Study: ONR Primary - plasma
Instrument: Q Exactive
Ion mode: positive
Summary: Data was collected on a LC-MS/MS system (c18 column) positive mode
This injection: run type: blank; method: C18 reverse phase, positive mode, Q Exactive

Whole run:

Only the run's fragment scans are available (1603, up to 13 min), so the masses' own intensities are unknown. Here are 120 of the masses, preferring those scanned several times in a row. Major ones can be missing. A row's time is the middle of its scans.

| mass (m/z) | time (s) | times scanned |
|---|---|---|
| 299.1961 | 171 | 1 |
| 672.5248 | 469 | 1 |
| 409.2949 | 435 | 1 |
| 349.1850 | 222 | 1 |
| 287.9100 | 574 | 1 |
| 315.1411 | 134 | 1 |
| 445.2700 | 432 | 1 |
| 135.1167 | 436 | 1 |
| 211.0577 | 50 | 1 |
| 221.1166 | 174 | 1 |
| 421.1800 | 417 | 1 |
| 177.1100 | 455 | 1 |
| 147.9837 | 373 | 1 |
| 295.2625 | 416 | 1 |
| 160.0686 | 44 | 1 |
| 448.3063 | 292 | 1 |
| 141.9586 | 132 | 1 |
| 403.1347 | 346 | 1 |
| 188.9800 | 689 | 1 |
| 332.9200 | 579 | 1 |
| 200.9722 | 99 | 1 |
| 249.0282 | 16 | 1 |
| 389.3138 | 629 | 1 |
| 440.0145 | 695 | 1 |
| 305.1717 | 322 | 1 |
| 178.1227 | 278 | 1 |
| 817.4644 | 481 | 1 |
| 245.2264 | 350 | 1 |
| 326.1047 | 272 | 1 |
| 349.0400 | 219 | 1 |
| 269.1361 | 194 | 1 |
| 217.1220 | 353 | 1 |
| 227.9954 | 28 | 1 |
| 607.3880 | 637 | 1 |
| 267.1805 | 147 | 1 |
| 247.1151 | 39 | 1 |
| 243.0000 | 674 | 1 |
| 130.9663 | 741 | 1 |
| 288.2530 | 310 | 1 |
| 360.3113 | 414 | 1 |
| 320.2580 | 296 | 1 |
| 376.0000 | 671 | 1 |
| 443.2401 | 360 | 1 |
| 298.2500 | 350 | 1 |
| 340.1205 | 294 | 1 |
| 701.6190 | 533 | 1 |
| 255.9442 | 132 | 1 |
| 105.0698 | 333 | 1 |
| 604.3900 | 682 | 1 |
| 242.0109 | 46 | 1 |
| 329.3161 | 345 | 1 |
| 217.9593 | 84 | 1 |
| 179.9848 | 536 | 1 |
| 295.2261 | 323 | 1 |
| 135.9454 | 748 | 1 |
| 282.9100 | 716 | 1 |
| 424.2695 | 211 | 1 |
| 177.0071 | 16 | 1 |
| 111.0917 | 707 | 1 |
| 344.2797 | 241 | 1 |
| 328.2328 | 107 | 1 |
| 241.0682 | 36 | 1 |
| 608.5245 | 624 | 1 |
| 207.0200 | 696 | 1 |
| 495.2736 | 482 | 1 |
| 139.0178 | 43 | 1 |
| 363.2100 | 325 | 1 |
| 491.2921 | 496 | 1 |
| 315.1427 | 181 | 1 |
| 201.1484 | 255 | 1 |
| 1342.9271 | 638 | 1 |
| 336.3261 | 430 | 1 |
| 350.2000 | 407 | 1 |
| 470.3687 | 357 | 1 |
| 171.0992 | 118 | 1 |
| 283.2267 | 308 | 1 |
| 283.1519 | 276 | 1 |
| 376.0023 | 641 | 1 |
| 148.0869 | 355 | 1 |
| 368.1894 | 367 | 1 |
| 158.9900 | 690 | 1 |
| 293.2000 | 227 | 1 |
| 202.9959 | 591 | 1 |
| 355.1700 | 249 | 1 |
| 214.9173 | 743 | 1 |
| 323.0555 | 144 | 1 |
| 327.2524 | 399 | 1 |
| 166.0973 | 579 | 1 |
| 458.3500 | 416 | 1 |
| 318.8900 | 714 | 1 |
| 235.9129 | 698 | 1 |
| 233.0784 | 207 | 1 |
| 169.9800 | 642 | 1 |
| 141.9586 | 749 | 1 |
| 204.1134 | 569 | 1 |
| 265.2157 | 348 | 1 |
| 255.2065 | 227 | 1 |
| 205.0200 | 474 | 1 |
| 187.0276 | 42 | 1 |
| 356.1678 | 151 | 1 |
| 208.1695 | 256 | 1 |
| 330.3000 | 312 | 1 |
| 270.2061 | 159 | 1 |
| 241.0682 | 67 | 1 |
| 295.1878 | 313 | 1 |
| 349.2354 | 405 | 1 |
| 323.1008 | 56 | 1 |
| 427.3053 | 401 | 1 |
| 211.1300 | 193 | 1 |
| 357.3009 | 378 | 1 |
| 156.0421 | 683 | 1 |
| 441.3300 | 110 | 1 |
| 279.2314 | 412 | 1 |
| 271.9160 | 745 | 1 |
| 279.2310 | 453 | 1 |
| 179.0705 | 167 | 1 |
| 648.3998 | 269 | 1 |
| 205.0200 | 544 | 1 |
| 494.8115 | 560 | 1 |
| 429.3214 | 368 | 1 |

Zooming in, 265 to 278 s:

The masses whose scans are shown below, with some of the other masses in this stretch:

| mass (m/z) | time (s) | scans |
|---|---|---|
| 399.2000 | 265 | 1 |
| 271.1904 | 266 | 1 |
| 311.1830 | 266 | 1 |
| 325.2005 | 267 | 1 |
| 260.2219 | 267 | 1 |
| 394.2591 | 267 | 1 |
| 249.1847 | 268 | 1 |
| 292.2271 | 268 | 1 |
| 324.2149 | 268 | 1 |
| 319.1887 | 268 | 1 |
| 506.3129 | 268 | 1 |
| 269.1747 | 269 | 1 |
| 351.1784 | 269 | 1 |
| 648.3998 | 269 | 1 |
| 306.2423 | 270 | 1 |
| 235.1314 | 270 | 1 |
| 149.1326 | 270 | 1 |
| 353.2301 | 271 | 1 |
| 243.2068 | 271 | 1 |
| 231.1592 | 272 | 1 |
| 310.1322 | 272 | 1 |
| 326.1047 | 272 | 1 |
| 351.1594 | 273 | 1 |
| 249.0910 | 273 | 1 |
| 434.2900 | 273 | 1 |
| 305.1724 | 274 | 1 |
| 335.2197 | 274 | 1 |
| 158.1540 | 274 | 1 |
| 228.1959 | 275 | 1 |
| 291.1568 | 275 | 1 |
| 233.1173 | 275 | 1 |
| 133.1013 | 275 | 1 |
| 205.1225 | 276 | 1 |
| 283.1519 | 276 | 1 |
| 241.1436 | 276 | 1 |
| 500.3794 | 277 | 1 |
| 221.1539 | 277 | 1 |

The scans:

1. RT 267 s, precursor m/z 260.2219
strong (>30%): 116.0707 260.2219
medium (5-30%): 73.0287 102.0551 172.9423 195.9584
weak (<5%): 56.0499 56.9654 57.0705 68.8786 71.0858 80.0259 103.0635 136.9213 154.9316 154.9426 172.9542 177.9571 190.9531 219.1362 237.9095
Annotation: Tentatively CCCCCCCCCCNC(C(=O)O)C(C)O or a related isomer (C14H29NO3, [M+H]+).
Assigned peaks: m/z 260.2219 precursor | m/z 116.0707 C5H10NO2+ | m/z 102.0551 C4H8NO2+ | m/z 73.0287 C3H5O2+ | m/z 57.0705 C4H9+

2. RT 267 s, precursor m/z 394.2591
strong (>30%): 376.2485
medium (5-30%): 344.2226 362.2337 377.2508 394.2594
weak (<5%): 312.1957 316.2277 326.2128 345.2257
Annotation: C22H36NO5+; most likely C22H35NO5 as [M+H]+. No structure assigned. Class: Prenol lipids.
Assigned peaks: m/z 394.2594 precursor | m/z 376.2485 C22H34NO4+ (H2O lost) | m/z 362.2337 C21H32NO4+ (CH4O lost) | m/z 344.2226 C21H30NO3+ | m/z 312.1957 C20H26NO2+

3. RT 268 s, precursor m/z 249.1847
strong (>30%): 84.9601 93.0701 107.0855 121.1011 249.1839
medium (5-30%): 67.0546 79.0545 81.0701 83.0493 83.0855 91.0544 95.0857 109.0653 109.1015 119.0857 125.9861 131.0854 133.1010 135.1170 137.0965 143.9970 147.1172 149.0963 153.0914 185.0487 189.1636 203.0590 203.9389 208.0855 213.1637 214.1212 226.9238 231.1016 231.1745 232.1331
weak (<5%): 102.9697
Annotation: The ion is C16H25O2+.
Assigned peaks: m/z 249.1839 precursor | m/z 231.1745 C16H23O+ (H2O lost) | m/z 213.1637 C16H21+ (2 H2O lost) | m/z 189.1636 C14H21+ (C2H4O2 lost) | m/z 153.0914 C9H13O2+ (C7H12 lost) | m/z 149.0963 C10H13O+ | m/z 147.1172 C11H15+ | m/z 137.0965 C9H13O+ | m/z 135.1170 C10H15+ | m/z 133.1010 C10H13+ | m/z 131.0854 C10H11+ | m/z 121.1011 C9H13+ | m/z 119.0857 C9H11+ | m/z 109.1015 C8H13+ | m/z 109.0653 C7H9O+ | m/z 107.0855 C8H11+ | m/z 95.0857 C7H11+ | m/z 93.0701 C7H9+ | m/z 91.0544 C7H7+ | m/z 83.0855 C6H11+ | m/z 83.0493 C5H7O+ | m/z 81.0701 C6H9+ | m/z 79.0545 C6H7+ | m/z 67.0546 C5H7+

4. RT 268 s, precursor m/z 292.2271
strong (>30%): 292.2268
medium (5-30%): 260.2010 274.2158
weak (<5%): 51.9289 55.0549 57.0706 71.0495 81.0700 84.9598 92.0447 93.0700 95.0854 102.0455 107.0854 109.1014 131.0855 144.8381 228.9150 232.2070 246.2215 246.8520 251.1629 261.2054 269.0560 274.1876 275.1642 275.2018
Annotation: C18H30NO2+; most likely C18H29NO2 as [M+H]+. No structure assigned.
Assigned peaks: m/z 292.2268 precursor | m/z 275.2018 C18H27O2+ (NH3 lost) | m/z 274.2158 C18H28NO+ (H2O lost) | m/z 260.2010 C17H26NO+ (CH4O lost) | m/z 246.2215 C17H28N+ (CH2O2 lost) | m/z 232.2070 C16H26N+ (C2H4O2 lost) | m/z 131.0855 C10H11+ | m/z 109.1014 C8H13+ | m/z 107.0854 C8H11+ | m/z 95.0854 C7H11+ | m/z 93.0700 C7H9+ | m/z 81.0700 C6H9+ | m/z 71.0495 C4H7O+ | m/z 57.0706 C4H9+ | m/z 55.0549 C4H7+

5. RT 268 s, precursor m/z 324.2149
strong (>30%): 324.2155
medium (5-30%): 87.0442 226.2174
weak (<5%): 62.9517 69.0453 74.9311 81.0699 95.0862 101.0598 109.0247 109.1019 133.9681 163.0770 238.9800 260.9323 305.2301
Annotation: Tentative composition C16H31NNaO4+. This ion alone may not settle the call.
Assigned peaks: m/z 324.2155 precursor | m/z 226.2174 C14H28NO+ (C2H3NaO3 lost) | m/z 109.1019 C8H13+ | m/z 101.0598 C5H9O2+ | m/z 95.0862 C7H11+ | m/z 87.0442 C4H7O2+ | m/z 81.0699 C6H9+

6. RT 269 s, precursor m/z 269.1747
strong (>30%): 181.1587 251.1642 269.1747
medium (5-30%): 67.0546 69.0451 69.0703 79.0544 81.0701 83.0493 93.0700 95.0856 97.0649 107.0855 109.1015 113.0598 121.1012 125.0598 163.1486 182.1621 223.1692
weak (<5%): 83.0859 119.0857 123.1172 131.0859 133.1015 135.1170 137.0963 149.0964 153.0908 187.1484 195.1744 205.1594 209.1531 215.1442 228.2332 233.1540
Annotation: The ion is C15H25O4+.
Assigned peaks: m/z 269.1747 precursor | m/z 251.1642 C15H23O3+ (H2O lost) | m/z 223.1692 C14H23O2+ (CH2O2 lost) | m/z 215.1442 C15H19O+ (3 H2O lost) | m/z 205.1594 C14H21O+ (CH2O2 + H2O lost) | m/z 195.1744 C13H23O+ (C2H2O3 lost) | m/z 187.1484 C14H19+ | m/z 181.1587 C12H21O+ (C3H4O3 lost) | m/z 163.1486 C12H19+ | m/z 153.0908 C9H13O2+ | m/z 137.0963 C9H13O+ | m/z 135.1170 C10H15+ | m/z 131.0859 C10H11+ | m/z 125.0598 C7H9O2+ | m/z 121.1012 C9H13+ | m/z 119.0857 C9H11+ | m/z 113.0598 C6H9O2+ | m/z 109.1015 C8H13+ | m/z 107.0855 C8H11+ | m/z 97.0649 C6H9O+ | m/z 95.0856 C7H11+ | m/z 93.0700 C7H9+ | m/z 83.0859 C6H11+ | m/z 83.0493 C5H7O+ | m/z 81.0701 C6H9+ | m/z 79.0544 C6H7+ | m/z 69.0703 C5H9+ | m/z 67.0546 C5H7+

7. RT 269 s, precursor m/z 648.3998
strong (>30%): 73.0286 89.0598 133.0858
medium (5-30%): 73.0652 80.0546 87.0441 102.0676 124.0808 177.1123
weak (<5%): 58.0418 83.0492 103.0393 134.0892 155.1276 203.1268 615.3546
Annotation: By mass alone: 89.0598 C4H9O2+, 87.0441 C4H7O2+, 73.0652 C4H9O+, 73.0286 C3H5O2+. No formula scored well. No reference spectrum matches.

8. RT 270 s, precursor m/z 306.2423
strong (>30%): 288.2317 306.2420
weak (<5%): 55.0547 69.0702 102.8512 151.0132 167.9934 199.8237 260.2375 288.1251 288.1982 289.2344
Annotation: The ion is C19H32NO2+.
Assigned peaks: m/z 306.2420 precursor | m/z 288.2317 C19H30NO+ (H2O lost) | m/z 260.2375 C18H30N+ (CH2O2 lost)

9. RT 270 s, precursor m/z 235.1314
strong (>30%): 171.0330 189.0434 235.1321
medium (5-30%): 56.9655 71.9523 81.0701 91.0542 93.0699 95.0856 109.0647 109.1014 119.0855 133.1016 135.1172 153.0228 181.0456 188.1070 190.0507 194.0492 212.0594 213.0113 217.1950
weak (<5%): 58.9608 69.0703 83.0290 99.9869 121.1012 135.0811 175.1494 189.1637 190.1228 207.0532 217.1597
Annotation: Tentative composition C12H20NaO3+. This ion alone may not settle the call. Much of the strong signal is not assigned to this ion.

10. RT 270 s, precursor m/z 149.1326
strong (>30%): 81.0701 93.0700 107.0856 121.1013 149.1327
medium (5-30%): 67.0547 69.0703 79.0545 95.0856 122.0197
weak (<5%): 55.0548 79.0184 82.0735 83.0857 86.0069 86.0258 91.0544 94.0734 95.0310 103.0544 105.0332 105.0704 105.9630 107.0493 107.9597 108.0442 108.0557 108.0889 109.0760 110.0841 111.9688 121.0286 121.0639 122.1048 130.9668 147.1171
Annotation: The ion is C11H17+.
Assigned peaks: m/z 149.1327 precursor | m/z 121.1013 C9H13+ (C2H4 lost) | m/z 107.0856 C8H11+ (C3H6 lost) | m/z 95.0856 C7H11+ (C4H6 lost) | m/z 93.0700 C7H9+ (C4H8 lost) | m/z 91.0544 C7H7+ (C4H10 lost) | m/z 83.0857 C6H11+ (C5H6 lost) | m/z 81.0701 C6H9+ (C5H8 lost) | m/z 79.0545 C6H7+ (C5H10 lost) | m/z 69.0703 C5H9+ (C6H8 lost) | m/z 67.0547 C5H7+ (C6H10 lost) | m/z 55.0548 C4H7+ (C7H10 lost)

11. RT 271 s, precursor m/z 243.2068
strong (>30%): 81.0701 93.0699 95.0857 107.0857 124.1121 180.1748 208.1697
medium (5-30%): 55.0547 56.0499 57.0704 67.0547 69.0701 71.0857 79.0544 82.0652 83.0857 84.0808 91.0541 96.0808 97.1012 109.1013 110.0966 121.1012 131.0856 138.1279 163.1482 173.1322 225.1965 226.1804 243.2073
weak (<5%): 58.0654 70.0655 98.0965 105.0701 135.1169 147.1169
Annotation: C13H27N2O2+; most likely C13H23NO2 as [M+NH4]+. No structure assigned.
Candidates for C13H23NO2 [M+NH4]+, with the chance of each: 12-cyanododecanoic acid, N#CCCCCCCCCCCCC(=O)O, p=32% | none of these, p=68%
Assigned peaks: m/z 243.2073 precursor | m/z 226.1804 C13H24NO2+ (NH3 lost) | m/z 225.1965 C13H25N2O+ (H2O lost) | m/z 208.1697 C13H22NO+ (H2O + NH3 lost) | m/z 180.1748 C12H22N+ (CH5NO2 lost) | m/z 163.1482 C12H19+ | m/z 147.1169 C11H15+ | m/z 138.1279 C9H16N+ | m/z 131.0856 C10H11+ | m/z 124.1121 C8H14N+ | m/z 121.1012 C9H13+ | m/z 110.0966 C7H12N+ | m/z 109.1013 C8H13+ | m/z 107.0857 C8H11+ | m/z 105.0701 C8H9+ | m/z 98.0965 C6H12N+ | m/z 97.1012 C7H13+ | m/z 96.0808 C6H10N+ | m/z 95.0857 C7H11+ | m/z 93.0699 C7H9+ | m/z 91.0541 C7H7+ | m/z 84.0808 C5H10N+ | m/z 83.0857 C6H11+ | m/z 82.0652 C5H8N+ | m/z 81.0701 C6H9+ | m/z 79.0544 C6H7+ | m/z 71.0857 C5H11+ | m/z 70.0655 C4H8N+ | m/z 69.0701 C5H9+ | m/z 67.0547 C5H7+ | m/z 58.0654 C3H8N+ | m/z 57.0704 C4H9+ | m/z 56.0499 C3H6N+ | m/z 55.0547 C4H7+

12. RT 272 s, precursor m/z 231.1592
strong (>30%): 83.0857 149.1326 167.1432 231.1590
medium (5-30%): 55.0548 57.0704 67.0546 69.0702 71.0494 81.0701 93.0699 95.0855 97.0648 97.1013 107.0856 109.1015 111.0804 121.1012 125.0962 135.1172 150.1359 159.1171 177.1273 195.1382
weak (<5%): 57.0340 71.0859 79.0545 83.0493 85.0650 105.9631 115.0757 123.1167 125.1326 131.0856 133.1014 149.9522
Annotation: C12H23O4+; most likely C12H22O4 as [M+H]+. No structure assigned. Class: Fatty Acyls.
Candidates for C12H22O4 [M+H]+, with the chance of each: Dodecanedioic acid, O=C(O)CCCCCCCCCCC(=O)O, p=39% | none of these, p=61%
Assigned peaks: m/z 231.1590 precursor | m/z 195.1382 C12H19O2+ (2 H2O lost) | m/z 177.1273 C12H17O+ (3 H2O lost) | m/z 167.1432 C11H19O+ (CH2O2 + H2O lost) | m/z 159.1171 C12H15+ | m/z 149.1326 C11H17+ | m/z 135.1172 C10H15+ | m/z 125.0962 C8H13O+ | m/z 121.1012 C9H13+ | m/z 111.0804 C7H11O+ | m/z 109.1015 C8H13+ | m/z 107.0856 C8H11+ | m/z 97.1013 C7H13+ | m/z 97.0648 C6H9O+ | m/z 95.0855 C7H11+ | m/z 93.0699 C7H9+ | m/z 83.0857 C6H11+ | m/z 81.0701 C6H9+ | m/z 79.0545 C6H7+ | m/z 71.0494 C4H7O+ | m/z 69.0702 C5H9+ | m/z 67.0546 C5H7+ | m/z 57.0704 C4H9+ | m/z 55.0548 C4H7+

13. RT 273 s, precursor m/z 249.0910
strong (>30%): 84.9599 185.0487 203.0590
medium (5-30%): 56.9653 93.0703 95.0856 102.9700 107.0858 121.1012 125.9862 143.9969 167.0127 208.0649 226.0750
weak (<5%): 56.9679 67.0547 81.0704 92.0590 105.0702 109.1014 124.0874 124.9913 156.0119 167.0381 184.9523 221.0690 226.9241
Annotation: Probably not a sample metabolite as such: calcium adduct ion, CaC11H17N2O2+.

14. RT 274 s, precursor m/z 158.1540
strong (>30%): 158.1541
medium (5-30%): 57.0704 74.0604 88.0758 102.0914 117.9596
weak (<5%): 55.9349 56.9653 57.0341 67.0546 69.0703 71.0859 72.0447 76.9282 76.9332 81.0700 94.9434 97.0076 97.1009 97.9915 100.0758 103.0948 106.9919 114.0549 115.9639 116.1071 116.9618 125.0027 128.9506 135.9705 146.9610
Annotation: C9H20NO+; most likely C9H19NO as [M+H]+. No structure assigned.
Assigned peaks: m/z 158.1541 precursor | m/z 116.1071 C6H14NO+ (C3H6 lost) | m/z 102.0914 C5H12NO+ (C4H8 lost) | m/z 100.0758 C5H10NO+ (C4H10 lost) | m/z 88.0758 C4H10NO+ (C5H10 lost) | m/z 81.0700 C6H9+ | m/z 74.0604 C3H8NO+ (C6H12 lost) | m/z 72.0447 C3H6NO+ (C6H14 lost) | m/z 71.0859 C5H11+ (C4H9NO lost) | m/z 57.0704 C4H9+ | m/z 57.0341 C3H5O+

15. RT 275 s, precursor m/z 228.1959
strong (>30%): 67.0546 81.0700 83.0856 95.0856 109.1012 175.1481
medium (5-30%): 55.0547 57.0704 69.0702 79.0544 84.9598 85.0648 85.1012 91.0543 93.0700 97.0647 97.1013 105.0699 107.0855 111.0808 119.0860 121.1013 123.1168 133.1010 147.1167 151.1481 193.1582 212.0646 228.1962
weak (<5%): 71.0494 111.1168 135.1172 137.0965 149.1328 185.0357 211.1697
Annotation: The ion is C13H26NO2+. Class: Fatty Acyls.
Assigned peaks: m/z 228.1962 precursor | m/z 193.1582 C13H21O+ (H2O + NH3 lost) | m/z 175.1481 C13H19+ (2 H2O + NH3 lost) | m/z 151.1481 C11H19+ (C2H7NO2 lost) | m/z 149.1328 C11H17+ | m/z 147.1167 C11H15+ | m/z 135.1172 C10H15+ | m/z 133.1010 C10H13+ | m/z 123.1168 C9H15+ | m/z 121.1013 C9H13+ | m/z 119.0860 C9H11+ | m/z 111.1168 C8H15+ | m/z 111.0808 C7H11O+ | m/z 109.1012 C8H13+ | m/z 107.0855 C8H11+ | m/z 105.0699 C8H9+ | m/z 97.1013 C7H13+ | m/z 97.0647 C6H9O+ | m/z 95.0856 C7H11+ | m/z 93.0700 C7H9+ | m/z 91.0543 C7H7+ | m/z 85.1012 C6H13+ | m/z 85.0648 C5H9O+ | m/z 83.0856 C6H11+ | m/z 81.0700 C6H9+ | m/z 79.0544 C6H7+ | m/z 69.0702 C5H9+ | m/z 67.0546 C5H7+ | m/z 57.0704 C4H9+ | m/z 55.0547 C4H7+

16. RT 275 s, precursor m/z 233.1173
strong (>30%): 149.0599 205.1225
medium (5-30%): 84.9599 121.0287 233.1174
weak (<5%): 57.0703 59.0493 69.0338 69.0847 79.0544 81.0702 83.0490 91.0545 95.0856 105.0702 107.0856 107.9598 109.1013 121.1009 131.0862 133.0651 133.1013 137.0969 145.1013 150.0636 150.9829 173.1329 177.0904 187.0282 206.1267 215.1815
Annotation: The ion is C14H17O3+. Class: Organooxygen compounds.
Assigned peaks: m/z 233.1174 precursor | m/z 205.1225 C13H17O2+ (CO lost) | m/z 149.0599 C9H9O2+ (C5H8O lost) | m/z 121.0287 C7H5O2+

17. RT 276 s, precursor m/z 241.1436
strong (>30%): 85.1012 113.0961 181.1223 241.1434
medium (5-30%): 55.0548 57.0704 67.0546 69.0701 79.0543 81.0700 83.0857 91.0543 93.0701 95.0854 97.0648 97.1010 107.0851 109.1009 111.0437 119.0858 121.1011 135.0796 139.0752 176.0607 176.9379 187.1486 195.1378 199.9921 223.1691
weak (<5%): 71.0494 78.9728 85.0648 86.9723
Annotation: Tentative composition C13H21O4+.
Candidates for C13H20O4 [M+H]+, with the chance of each: Cedarmycin A, C=C1C(=O)OCC1COC(=O)CCCC(C)C, p=10% | [(1R,2R)-2-methyl-3-oxo-2-(3-oxobutyl)cyclohexyl] acetate, CC(=O)CCC1(C)C(=O)CCCC1OC(C)=O, p=5% | CC(=O)OCC1C2CCC(C2)C1COC(C)=O, p=4% | none of these, p=81%
Assigned peaks: m/z 241.1434 precursor | m/z 195.1378 C12H19O2+ (CH2O2 lost) | m/z 181.1223 C11H17O2+ (C2H4O2 lost) | m/z 139.0752 C8H11O2+ | m/z 135.0796 C9H11O+ | m/z 121.1011 C9H13+ | m/z 119.0858 C9H11+ | m/z 113.0961 C7H13O+ | m/z 111.0437 C6H7O2+ | m/z 109.1009 C8H13+ | m/z 107.0851 C8H11+ | m/z 97.1010 C7H13+ | m/z 97.0648 C6H9O+ | m/z 95.0854 C7H11+ | m/z 93.0701 C7H9+ | m/z 91.0543 C7H7+ | m/z 85.1012 C6H13+ | m/z 85.0648 C5H9O+ | m/z 83.0857 C6H11+ | m/z 81.0700 C6H9+ | m/z 79.0543 C6H7+ | m/z 71.0494 C4H7O+ | m/z 69.0701 C5H9+ | m/z 67.0546 C5H7+ | m/z 57.0704 C4H9+ | m/z 55.0548 C4H7+

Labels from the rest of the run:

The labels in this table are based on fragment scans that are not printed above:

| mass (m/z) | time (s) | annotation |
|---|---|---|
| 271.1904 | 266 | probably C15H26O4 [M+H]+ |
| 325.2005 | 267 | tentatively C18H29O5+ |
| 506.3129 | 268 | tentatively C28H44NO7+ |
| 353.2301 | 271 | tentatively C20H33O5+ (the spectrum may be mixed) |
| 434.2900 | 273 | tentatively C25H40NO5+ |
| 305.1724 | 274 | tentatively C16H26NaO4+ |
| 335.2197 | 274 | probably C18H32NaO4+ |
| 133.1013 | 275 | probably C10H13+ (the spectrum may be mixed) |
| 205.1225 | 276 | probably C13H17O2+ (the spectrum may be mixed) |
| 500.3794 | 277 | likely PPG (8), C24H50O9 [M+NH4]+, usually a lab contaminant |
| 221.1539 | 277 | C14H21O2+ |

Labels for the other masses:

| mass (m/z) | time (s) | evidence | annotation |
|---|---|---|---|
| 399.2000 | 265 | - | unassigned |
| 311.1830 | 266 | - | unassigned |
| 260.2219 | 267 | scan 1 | tentatively CCCCCCCCCCNC(C(=O)O)C(C)O or an isomer, C14H29NO3 [M+H]+ |
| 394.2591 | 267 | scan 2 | probably C22H35NO5 [M+H]+ |
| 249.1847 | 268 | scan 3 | C16H25O2+ |
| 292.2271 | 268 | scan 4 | probably C18H29NO2 [M+H]+ |
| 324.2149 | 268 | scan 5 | tentatively C16H31NNaO4+ |
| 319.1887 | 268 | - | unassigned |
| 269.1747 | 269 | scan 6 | C15H25O4+ |
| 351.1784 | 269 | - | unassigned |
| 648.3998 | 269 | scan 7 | unassigned |
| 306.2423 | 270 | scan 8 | C19H32NO2+ |
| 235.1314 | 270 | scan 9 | tentatively C12H20NaO3+ (the spectrum may be mixed) |
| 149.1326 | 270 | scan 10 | C11H17+ |
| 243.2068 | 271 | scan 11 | probably C13H23NO2 [M+NH4]+ |
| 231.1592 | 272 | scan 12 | probably C12H22O4 [M+H]+ |
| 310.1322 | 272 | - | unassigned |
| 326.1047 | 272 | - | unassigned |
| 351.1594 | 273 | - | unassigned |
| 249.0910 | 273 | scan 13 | probably a calcium adduct ion |
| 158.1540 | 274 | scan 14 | probably C9H19NO [M+H]+ |
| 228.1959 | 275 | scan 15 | C13H26NO2+ |
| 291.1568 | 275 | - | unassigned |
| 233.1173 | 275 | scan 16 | C14H17O3+ |
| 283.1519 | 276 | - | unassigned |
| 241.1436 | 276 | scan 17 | tentatively C13H21O4+ |